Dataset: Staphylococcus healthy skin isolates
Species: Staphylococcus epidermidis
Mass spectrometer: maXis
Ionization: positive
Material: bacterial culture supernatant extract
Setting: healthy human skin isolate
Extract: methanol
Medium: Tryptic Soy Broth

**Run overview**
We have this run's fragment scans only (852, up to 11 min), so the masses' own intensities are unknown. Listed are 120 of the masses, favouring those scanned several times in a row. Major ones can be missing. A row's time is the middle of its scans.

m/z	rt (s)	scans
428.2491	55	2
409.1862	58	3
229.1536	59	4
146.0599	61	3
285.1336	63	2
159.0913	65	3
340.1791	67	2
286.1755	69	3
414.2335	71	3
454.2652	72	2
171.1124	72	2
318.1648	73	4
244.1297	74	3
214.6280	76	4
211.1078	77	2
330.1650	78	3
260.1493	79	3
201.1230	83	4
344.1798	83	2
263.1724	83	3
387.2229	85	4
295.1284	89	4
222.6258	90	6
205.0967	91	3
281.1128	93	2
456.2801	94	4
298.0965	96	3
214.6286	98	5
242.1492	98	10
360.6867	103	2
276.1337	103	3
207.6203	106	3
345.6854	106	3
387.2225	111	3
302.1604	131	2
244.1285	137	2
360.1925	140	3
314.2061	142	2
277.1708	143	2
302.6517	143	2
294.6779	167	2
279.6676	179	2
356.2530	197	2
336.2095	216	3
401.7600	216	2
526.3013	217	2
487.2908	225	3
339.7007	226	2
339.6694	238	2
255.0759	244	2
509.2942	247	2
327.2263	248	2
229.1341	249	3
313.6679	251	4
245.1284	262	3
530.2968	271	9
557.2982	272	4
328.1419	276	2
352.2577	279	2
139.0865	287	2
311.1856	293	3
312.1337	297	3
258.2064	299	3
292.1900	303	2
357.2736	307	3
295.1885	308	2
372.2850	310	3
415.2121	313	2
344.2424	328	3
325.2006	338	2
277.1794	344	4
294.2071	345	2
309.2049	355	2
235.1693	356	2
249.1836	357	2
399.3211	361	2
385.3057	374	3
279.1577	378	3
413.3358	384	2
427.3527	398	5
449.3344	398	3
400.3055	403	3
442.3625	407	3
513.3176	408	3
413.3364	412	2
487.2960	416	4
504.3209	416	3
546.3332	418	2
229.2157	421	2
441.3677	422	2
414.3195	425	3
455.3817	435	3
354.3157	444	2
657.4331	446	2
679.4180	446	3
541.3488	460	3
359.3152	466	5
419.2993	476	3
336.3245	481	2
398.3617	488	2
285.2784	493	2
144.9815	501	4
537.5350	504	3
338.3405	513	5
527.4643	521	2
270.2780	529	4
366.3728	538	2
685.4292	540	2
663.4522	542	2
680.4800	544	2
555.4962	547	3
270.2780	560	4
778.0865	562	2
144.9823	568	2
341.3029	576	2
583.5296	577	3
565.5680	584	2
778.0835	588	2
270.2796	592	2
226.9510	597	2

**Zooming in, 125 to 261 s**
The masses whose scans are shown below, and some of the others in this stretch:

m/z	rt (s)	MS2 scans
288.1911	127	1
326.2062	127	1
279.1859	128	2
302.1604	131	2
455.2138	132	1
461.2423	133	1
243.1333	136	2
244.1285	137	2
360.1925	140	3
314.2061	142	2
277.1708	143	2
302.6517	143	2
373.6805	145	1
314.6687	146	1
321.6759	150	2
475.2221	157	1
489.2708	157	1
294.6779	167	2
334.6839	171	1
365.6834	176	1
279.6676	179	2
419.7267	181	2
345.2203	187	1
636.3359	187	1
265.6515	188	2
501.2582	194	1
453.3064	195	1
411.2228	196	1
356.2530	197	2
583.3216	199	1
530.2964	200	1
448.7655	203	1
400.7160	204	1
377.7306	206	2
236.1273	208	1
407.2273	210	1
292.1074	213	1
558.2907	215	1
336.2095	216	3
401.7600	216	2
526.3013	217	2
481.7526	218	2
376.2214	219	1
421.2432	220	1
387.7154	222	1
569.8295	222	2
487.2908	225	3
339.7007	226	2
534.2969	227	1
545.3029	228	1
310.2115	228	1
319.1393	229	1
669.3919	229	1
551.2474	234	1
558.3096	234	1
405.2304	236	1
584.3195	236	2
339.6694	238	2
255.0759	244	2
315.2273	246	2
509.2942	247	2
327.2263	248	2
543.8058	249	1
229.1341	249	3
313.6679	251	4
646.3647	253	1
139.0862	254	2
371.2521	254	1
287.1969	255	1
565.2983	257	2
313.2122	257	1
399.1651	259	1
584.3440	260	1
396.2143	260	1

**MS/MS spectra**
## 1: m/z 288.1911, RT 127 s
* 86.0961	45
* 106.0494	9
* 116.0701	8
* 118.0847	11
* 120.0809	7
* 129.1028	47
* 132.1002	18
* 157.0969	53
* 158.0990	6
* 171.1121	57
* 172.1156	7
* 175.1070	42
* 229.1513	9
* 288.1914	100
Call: C13H26N3O4+; most likely C13H25N3O4 as [M+H]+. No structure assigned.
Structure candidates for C13H25N3O4 [M+H]+, most likely first: Ile-Gly-Val, CCC(C)C(N)C(=O)NCC(=O)NC(C(=O)O)C(C)C 0.05; Leu-Gly-Val, CC(C)CC(N)C(=O)NCC(=O)NC(C(=O)O)C(C)C 0.05; none of these 0.90
Assigned peaks: m/z 288.1914 C13H26N3O4+ (precursor); m/z 175.1070 C7H15N2O3+ loss of C6H11NO; m/z 171.1121 C8H15N2O2+ loss of C5H11NO2; m/z 157.0969 C7H13N2O2+ loss of C6H13NO2; m/z 132.1002 C6H14NO2+ loss of C7H12N2O2; m/z 129.1028 C6H13N2O+ loss of C7H13NO3; m/z 120.0809 C8H10N+; m/z 118.0847 C5H12NO2+ loss of C8H14N2O2; m/z 116.0701 C5H10NO2+ loss of C8H16N2O2; m/z 106.0494 C3H8NO3+ loss of C10H18N2O; m/z 86.0961 C5H12N+

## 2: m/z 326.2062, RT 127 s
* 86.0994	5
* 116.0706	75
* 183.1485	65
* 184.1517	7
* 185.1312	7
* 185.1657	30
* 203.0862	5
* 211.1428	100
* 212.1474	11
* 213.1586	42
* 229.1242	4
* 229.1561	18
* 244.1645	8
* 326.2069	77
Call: C16H28N3O4+; most likely C16H27N3O4 as [M+H]+. No structure assigned.
Structure candidates for C16H27N3O4 [M+H]+, most likely first: Pro-Ile-Pro, CCC(C)C(NC(=O)C1CCCN1)C(=O)N1CCCC1C(=O)O 0.22; Pro-Leu-Pro, CC(C)CC(NC(=O)C1CCCN1)C(=O)N1CCCC1C(=O)O 0.11; Ile-Pro-Pro, CCC(C)C(N)C(=O)N1CCCC1C(=O)N1CCCC1C(=O)O 0.07; none of these 0.60
Assigned peaks: m/z 326.2069 C16H28N3O4+ (precursor); m/z 244.1645 C11H22N3O3+ loss of C5H6O; m/z 229.1561 C11H21N2O3+ loss of C5H7NO; m/z 229.1242 C15H17O2+; m/z 213.1586 C11H21N2O2+ loss of C5H7NO2; m/z 211.1428 C11H19N2O2+ loss of C5H9NO2; m/z 185.1657 C10H21N2O+ loss of C6H7NO3; m/z 185.1312 C14H17+; m/z 183.1485 C10H19N2O+ loss of C6H9NO3; m/z 116.0706 C5H10NO2+

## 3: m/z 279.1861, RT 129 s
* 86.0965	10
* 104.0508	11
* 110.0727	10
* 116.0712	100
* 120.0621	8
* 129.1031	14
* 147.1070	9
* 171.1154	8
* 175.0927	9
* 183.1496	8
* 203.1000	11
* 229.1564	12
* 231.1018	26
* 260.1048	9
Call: Low-mass fragments fit 116.0712 C5H10NO2+, 86.0965 C5H12N+.

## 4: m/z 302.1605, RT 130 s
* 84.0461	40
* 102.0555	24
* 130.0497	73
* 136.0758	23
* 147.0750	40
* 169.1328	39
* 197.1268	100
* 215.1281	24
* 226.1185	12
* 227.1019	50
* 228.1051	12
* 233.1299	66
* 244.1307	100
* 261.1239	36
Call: Low-mass fragments fit 102.0555 C4H8NO2+, 84.0461 C4H6NO+. Commonly read as 84.0461 (glutamate or glutamine fragment), though other structures fit.

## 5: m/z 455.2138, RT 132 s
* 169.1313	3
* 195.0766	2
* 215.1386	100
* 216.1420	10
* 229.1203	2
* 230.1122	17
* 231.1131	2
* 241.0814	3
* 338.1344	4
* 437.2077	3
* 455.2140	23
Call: C20H31N4O8+; most likely C20H30N4O8 as [M+H]+. No structure assigned.
Structure candidates for C20H30N4O8 [M+H]+, most likely first: CC(C)C(NC(=O)C1CCCN1C(=O)C(CCC(=O)O)NC(=O)C1CCC(=O)N1)C(=O)O (in silico) 0.22; none of these 0.78
Assigned peaks: m/z 455.2140 C20H31N4O8+ (precursor); m/z 230.1122 C9H16N3O4+; m/z 215.1386 C10H19N2O3+

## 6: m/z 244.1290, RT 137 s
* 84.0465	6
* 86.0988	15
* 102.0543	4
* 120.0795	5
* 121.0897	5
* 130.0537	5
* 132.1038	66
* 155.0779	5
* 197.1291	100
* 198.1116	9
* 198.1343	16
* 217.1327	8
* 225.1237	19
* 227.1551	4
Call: Tentative composition C10H18N3O4+. A better scan would help confirm this.

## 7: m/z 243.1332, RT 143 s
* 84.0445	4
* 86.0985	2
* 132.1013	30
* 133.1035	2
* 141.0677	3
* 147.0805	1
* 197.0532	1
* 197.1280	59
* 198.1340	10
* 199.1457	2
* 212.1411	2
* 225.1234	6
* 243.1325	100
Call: C11H19N2O4+; most likely C11H18N2O4 as [M+H]+. No structure assigned.
Structure candidates for C11H18N2O4 [M+H]+, most likely first: Pyroglutamylleucine, CC(C)CC(NC(=O)C1CCC(=O)N1)C(=O)O 0.43; PyroglutamylIsoleucine, CCC(C)C(NC(=O)C1CCC(=O)N1)C(=O)O 0.09; none of these 0.48
Assigned peaks: m/z 243.1325 C11H19N2O4+ (precursor); m/z 225.1234 C11H17N2O3+ loss of H2O; m/z 197.1280 C10H17N2O2+ loss of CH2O2; m/z 132.1013 C6H14NO2+ loss of C5H5NO2; m/z 84.0445 C4H6NO+ loss of C7H13NO3

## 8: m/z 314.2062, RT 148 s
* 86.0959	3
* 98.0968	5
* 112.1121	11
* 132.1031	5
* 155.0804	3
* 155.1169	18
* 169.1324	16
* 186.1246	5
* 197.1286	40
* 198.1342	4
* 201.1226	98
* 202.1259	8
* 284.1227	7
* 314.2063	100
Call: The ion is C15H28N3O4+. Likely class: Carboxylic acids and derivatives.
Assigned peaks: m/z 314.2063 C15H28N3O4+ (precursor); m/z 201.1226 C9H17N2O3+ loss of C6H11NO; m/z 197.1286 C10H17N2O2+ loss of C5H11NO2; m/z 186.1246 C8H16N3O2+ loss of C7H12O2; m/z 169.1324 C9H17N2O+ loss of C6H11NO3; m/z 155.1169 C8H15N2O+ loss of C7H13NO3; m/z 132.1031 C6H14NO2+ loss of C9H14N2O2; m/z 112.1121 C7H14N+; m/z 98.0968 C6H12N+

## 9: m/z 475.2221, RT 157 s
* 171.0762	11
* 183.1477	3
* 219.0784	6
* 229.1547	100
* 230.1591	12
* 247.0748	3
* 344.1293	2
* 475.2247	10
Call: The ion is C20H35N4O7S+.
Assigned peaks: m/z 475.2247 C20H35N4O7S+ (precursor); m/z 229.1547 C11H21N2O3+; m/z 171.0762 C7H11N2O3+

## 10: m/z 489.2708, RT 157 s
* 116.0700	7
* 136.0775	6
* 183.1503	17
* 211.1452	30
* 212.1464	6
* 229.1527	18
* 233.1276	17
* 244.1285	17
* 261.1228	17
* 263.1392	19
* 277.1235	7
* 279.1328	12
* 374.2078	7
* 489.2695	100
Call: [M+H]+ of C25H36N4O6; a weak lead is CC(C)CC(N)C(=O)N1CCCC1C(=O)NC(Cc1ccc(O)cc1)C(=O)N1CCCC1C(=O)O or something close to it. Likely class: Polypeptides.
Structure candidates for C25H36N4O6 [M+H]+, most likely first: CC(C)CC(N)C(=O)N1CCCC1C(=O)NC(Cc1ccc(O)cc1)C(=O)N1CCCC1C(=O)O 0.13; CCC(C)C(N)C(=O)N1CCCC1C(=O)NC(Cc1ccc(O)cc1)C(=O)N1CCCC1C(=O)O (in silico) 0.05; none of these 0.82
Assigned peaks: m/z 489.2695 C25H37N4O6+ (precursor); m/z 374.2078 C20H28N3O4+ loss of C5H9NO2; m/z 263.1392 C14H19N2O3+; m/z 261.1228 C14H17N2O3+; m/z 244.1285 C10H18N3O4+; m/z 233.1276 C13H17N2O2+; m/z 229.1527 C11H21N2O3+; m/z 211.1452 C11H19N2O2+; m/z 183.1503 C10H19N2O+; m/z 116.0700 C5H10NO2+

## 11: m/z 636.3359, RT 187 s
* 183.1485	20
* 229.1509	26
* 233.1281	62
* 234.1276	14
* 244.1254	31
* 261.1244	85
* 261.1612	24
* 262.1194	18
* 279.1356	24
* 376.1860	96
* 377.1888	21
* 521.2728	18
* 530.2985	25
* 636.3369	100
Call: C34H46N5O7+; most likely C34H45N5O7 as [M+H]+. No structure assigned. A better scan would help confirm this.
Assigned peaks: m/z 636.3369 C34H46N5O7+ (precursor); m/z 521.2728 C29H37N4O5+ loss of C5H9NO2; m/z 244.1254 C5H18N5O6+; m/z 234.1276 C17H16N+; m/z 233.1281 C13H17N2O2+; m/z 183.1485 C10H19N2O+

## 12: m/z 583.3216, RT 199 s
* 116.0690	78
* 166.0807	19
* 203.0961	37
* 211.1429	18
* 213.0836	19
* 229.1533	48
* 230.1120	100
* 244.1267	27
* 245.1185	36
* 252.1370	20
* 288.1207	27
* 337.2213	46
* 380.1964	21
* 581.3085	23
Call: Low-mass fragments fit 116.0690 C5H10NO2+.

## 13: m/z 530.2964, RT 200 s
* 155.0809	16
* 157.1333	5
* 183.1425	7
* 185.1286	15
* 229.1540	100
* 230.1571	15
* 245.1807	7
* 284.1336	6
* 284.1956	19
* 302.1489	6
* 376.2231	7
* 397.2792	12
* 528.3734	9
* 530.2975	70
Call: C27H40N5O6+; most likely C27H39N5O6 as [M+H]+. No structure assigned.
Structure candidates for C27H39N5O6 [M+H]+, most likely first: CC(C)CC(NC(=O)C1CCCN1C(=O)C(Cc1ccccc1)NC(=O)C1CCCN1C(=O)CN)C(=O)O 0.16; CCC(C)C(NC(=O)C1CCCN1C(=O)C(Cc1ccccc1)NC(=O)C1CCCN1C(=O)CN)C(=O)O 0.13; none of these 0.71
Assigned peaks: m/z 530.2975 C27H40N5O6+ (precursor); m/z 284.1336 C11H18N5O4+; m/z 229.1540 C11H21N2O3+; m/z 185.1286 C9H17N2O2+; m/z 157.1333 C8H17N2O+; m/z 155.0809 C7H11N2O2+

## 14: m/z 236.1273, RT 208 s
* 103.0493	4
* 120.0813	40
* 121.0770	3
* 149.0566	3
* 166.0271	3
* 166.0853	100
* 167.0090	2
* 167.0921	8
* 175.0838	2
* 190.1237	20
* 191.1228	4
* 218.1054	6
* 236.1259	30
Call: C13H17NO3, [M+H]+: Phe-C4:0 or an isomer (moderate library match). CCCC(=O)NC(Cc1ccccc1)C(=O)O.
Assigned peaks: m/z 236.1259 C13H18NO3+ (precursor); m/z 190.1237 C12H16NO+ loss of CH2O2; m/z 166.0853 C9H12NO2+ loss of C4H6O; m/z 120.0813 C8H10N+ loss of C5H8O3

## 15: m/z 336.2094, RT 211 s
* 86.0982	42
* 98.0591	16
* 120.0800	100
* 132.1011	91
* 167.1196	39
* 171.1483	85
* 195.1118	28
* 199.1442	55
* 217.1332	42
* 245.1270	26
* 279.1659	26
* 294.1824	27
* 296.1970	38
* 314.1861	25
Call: Low-mass fragments fit 167.1196 C9H15N2O+, 86.0982 C5H12N+. Commonly read as 86.0982 (leucine or isoleucine immonium), though other structures fit.

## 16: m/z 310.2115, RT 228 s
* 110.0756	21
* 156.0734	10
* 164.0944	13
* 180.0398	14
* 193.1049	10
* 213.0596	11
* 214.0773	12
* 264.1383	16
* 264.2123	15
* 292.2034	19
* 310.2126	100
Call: Tentative composition C16H28N3O3+.

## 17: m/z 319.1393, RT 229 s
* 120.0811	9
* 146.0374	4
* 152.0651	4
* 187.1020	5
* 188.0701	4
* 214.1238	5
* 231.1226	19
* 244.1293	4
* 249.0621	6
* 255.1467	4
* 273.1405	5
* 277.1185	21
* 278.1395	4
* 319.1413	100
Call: Low-mass fragments fit 120.0811 C8H10N+. Commonly read as 120.0811 (phenylalanine immonium), though other structures fit. Formula candidates: C15H19N4O4+ 0.22.

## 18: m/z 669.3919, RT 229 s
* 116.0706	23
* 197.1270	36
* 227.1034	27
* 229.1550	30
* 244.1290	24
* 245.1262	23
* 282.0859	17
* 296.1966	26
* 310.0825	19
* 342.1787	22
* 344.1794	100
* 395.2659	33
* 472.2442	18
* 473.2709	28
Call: Low-mass fragments fit 116.0706 C5H10NO2+.

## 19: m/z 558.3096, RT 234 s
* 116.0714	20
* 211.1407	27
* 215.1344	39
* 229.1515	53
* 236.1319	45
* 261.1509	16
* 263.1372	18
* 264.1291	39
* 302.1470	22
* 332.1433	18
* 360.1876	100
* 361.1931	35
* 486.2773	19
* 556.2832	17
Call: Low-mass fragments fit 116.0714 C5H10NO2+.

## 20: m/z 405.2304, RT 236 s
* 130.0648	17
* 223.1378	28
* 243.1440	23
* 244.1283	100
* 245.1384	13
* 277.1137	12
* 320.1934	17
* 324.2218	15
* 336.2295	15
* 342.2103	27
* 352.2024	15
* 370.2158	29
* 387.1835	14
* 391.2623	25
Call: Unassigned.

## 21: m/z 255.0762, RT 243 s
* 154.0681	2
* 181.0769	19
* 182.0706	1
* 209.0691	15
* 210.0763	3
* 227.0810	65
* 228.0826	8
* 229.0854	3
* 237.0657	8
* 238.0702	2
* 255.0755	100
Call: C14H11N2O3+; most likely C14H10N2O3 as [M+H]+. No structure assigned.
Structure candidates for C14H10N2O3 [M+H]+, most likely first: 9H-Pyrido(3,4-b)indole-3-carboxylic acid, 1-acetyl-, CC(=O)c1nc(C(=O)O)cc2c1[nH]c1ccccc12 0.15; O=C(O)c1cc2c([nH]c3ccccc32)c(C=CO)n1 (in silico) 0.10; none of these 0.75
Assigned peaks: m/z 255.0755 C14H11N2O3+ (precursor); m/z 237.0657 C14H9N2O2+ loss of H2O; m/z 227.0810 C13H11N2O2+ loss of CO; m/z 209.0691 C13H9N2O+ loss of CH2O2; m/z 181.0769 C12H9N2+ loss of C2H2O3

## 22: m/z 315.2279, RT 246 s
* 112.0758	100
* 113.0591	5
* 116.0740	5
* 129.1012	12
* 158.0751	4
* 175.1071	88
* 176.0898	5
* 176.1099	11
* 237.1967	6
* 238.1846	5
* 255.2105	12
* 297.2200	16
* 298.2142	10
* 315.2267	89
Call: C16H31N2O4+; most likely C16H30N2O4 as [M+H]+. No structure assigned. Likely class: Carboxylic acids and derivatives.
Structure candidates for C16H30N2O4 [M+H]+, most likely first: CCCCCCCCC(=O)NC(CCCNC(C)=O)C(=O)O (in silico) 0.07; CCCCCCCCC(=O)NCCCC(NC(C)=O)C(=O)O (in silico) 0.05; none of these 0.88
Assigned peaks: m/z 315.2267 C16H31N2O4+ (precursor); m/z 297.2200 C16H29N2O3+ loss of H2O; m/z 237.1967 C14H25N2O+ loss of C2H6O3; m/z 176.0898 C7H14NO4+ loss of C9H17N; m/z 175.1071 C7H15N2O3+ loss of C9H16O; m/z 129.1012 C6H13N2O+ loss of C10H18O3; m/z 113.0591 C6H9O2+; m/z 112.0758 C6H10NO+

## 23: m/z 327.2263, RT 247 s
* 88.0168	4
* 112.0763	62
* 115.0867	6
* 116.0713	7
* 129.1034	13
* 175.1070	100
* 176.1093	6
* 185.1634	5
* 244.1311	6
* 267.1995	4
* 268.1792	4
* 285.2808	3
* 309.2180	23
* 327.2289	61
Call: The ion is C17H31N2O4+.
Assigned peaks: m/z 327.2289 C17H31N2O4+ (precursor); m/z 309.2180 C17H29N2O3+ loss of H2O; m/z 185.1634 C10H21N2O+ loss of C7H10O3; m/z 175.1070 C7H15N2O3+ loss of C10H16O; m/z 129.1034 C6H13N2O+ loss of C11H18O3; m/z 116.0713 C5H10NO2+; m/z 115.0867 C5H11N2O+; m/z 112.0763 C6H10NO+

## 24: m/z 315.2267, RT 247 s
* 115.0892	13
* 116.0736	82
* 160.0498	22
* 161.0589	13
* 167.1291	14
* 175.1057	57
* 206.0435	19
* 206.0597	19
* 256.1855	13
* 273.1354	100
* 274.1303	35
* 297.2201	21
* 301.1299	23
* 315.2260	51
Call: The ion is C16H31N2O4+. A better scan would help confirm this. Some main peaks are unassigned, so the spectrum may be mixed.

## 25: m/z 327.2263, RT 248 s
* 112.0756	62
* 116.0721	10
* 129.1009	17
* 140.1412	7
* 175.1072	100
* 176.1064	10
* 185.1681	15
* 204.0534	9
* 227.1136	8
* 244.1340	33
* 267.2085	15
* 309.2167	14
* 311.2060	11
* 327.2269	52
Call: Tentative composition C17H31N2O4+.
Assigned peaks: m/z 327.2269 C17H31N2O4+ (precursor); m/z 309.2167 C17H29N2O3+ loss of H2O; m/z 267.2085 C15H27N2O2+ loss of C2H4O2; m/z 176.1064 C11H14NO+; m/z 175.1072 C7H15N2O3+ loss of C10H16O; m/z 129.1009 C6H13N2O+ loss of C11H18O3; m/z 116.0721 C5H10NO2+; m/z 112.0756 C6H10NO+

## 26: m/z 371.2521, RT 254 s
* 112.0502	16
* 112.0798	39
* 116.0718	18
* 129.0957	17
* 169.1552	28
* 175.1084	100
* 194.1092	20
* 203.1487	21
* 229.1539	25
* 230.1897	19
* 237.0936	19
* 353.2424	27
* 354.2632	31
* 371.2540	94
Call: Neutral losses: H2O to 353.2424. Low-mass fragments fit 116.0718 C5H10NO2+.

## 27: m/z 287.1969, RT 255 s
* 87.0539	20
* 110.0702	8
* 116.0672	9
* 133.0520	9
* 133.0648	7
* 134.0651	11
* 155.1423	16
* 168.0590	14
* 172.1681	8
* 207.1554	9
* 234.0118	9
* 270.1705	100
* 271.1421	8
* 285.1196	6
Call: Tentative composition C14H27N2O4+. A better scan would help confirm this.
Assigned peaks: m/z 270.1705 C14H24NO4+ loss of NH3; m/z 172.1681 C10H22NO+ loss of C4H5NO3; m/z 155.1423 C10H19O+ loss of C4H8N2O3; m/z 133.0648 C9H9O+; m/z 87.0539 C3H7N2O+

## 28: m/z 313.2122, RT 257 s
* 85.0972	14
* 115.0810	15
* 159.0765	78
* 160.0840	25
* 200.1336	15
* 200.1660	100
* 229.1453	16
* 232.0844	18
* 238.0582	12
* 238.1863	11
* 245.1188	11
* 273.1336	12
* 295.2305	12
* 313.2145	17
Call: The ion is C16H29N2O4+. A better scan would help confirm this.
Assigned peaks: m/z 313.2145 C16H29N2O4+ (precursor); m/z 200.1660 C11H22NO2+ loss of C5H7NO2; m/z 159.0765 C6H11N2O3+ loss of C10H18O

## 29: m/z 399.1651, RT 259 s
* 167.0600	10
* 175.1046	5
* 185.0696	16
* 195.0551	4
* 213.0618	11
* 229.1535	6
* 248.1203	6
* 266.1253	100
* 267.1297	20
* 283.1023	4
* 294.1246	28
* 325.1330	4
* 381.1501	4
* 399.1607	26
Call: C20H23N4O5+; most likely C20H22N4O5 as [M+H]+. No structure assigned.
Structure candidates for C20H22N4O5 [M+H]+, most likely first: CC(C)C(NC(=O)c1cc2c(cn1)[nH]c1ccccc12)C(=O)NC(CO)C(=O)O (in silico) 0.22; none of these 0.78
Assigned peaks: m/z 294.1246 C17H16N3O2+ loss of C3H7NO3; m/z 248.1203 C16H14N3+ loss of C4H9NO5; m/z 213.0618 C7H9N4O4+ loss of C13H14O; m/z 195.0551 C12H7N2O+; m/z 185.0696 C11H9N2O+; m/z 167.0600 C11H7N2+

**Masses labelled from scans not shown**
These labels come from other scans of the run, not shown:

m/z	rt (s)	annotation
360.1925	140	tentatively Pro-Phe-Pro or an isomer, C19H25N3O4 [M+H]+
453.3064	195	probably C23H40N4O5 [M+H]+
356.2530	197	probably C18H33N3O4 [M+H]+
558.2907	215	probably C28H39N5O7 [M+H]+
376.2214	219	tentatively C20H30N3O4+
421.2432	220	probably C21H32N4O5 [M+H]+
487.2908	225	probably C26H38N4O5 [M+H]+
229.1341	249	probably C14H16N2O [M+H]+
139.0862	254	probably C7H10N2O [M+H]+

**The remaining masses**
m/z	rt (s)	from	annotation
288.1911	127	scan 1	probably C13H25N3O4 [M+H]+
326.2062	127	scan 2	probably C16H27N3O4 [M+H]+
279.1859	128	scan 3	unlabelled
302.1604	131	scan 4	unlabelled
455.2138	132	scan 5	probably C20H30N4O8 [M+H]+
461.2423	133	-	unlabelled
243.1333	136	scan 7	probably C11H18N2O4 [M+H]+
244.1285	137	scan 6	tentatively C10H18N3O4+
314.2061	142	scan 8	C15H28N3O4+
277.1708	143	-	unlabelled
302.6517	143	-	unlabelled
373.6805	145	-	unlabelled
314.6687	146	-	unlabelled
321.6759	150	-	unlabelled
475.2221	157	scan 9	C20H35N4O7S+
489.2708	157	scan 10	tentatively CC(C)CC(N)C(=O)N1CCCC1C(=O)NC(Cc1ccc(O)cc1)C(=O)N1CCCC1C(=O)O or an isomer, C25H36N4O6 [M+H]+
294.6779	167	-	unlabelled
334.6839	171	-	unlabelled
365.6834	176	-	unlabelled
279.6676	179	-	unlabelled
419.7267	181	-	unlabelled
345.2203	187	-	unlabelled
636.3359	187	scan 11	probably C34H45N5O7 [M+H]+
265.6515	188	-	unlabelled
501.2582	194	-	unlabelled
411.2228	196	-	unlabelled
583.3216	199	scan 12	unlabelled
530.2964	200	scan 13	probably C27H39N5O6 [M+H]+
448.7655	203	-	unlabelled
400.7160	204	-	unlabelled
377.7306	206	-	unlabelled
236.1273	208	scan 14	tentatively Phe-C4:0 or an isomer, C13H17NO3 [M+H]+
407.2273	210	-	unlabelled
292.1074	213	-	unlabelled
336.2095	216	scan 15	unlabelled
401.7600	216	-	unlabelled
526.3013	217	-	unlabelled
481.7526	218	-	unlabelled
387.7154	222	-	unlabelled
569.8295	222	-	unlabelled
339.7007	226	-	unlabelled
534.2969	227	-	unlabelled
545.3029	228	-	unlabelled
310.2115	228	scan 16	tentatively C16H28N3O3+
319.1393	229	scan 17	unlabelled
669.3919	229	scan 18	unlabelled
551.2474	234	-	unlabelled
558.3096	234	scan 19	unlabelled
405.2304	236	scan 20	unlabelled
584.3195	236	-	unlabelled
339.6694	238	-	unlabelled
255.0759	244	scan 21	probably C14H10N2O3 [M+H]+
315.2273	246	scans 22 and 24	probably C16H30N2O4 [M+H]+
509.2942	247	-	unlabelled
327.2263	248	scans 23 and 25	C17H31N2O4+
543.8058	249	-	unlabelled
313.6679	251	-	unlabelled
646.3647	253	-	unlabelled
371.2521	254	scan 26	unlabelled
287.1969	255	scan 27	tentatively C14H27N2O4+
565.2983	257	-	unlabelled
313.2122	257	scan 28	probably C16H29N2O4+
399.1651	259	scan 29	probably C20H22N4O5 [M+H]+
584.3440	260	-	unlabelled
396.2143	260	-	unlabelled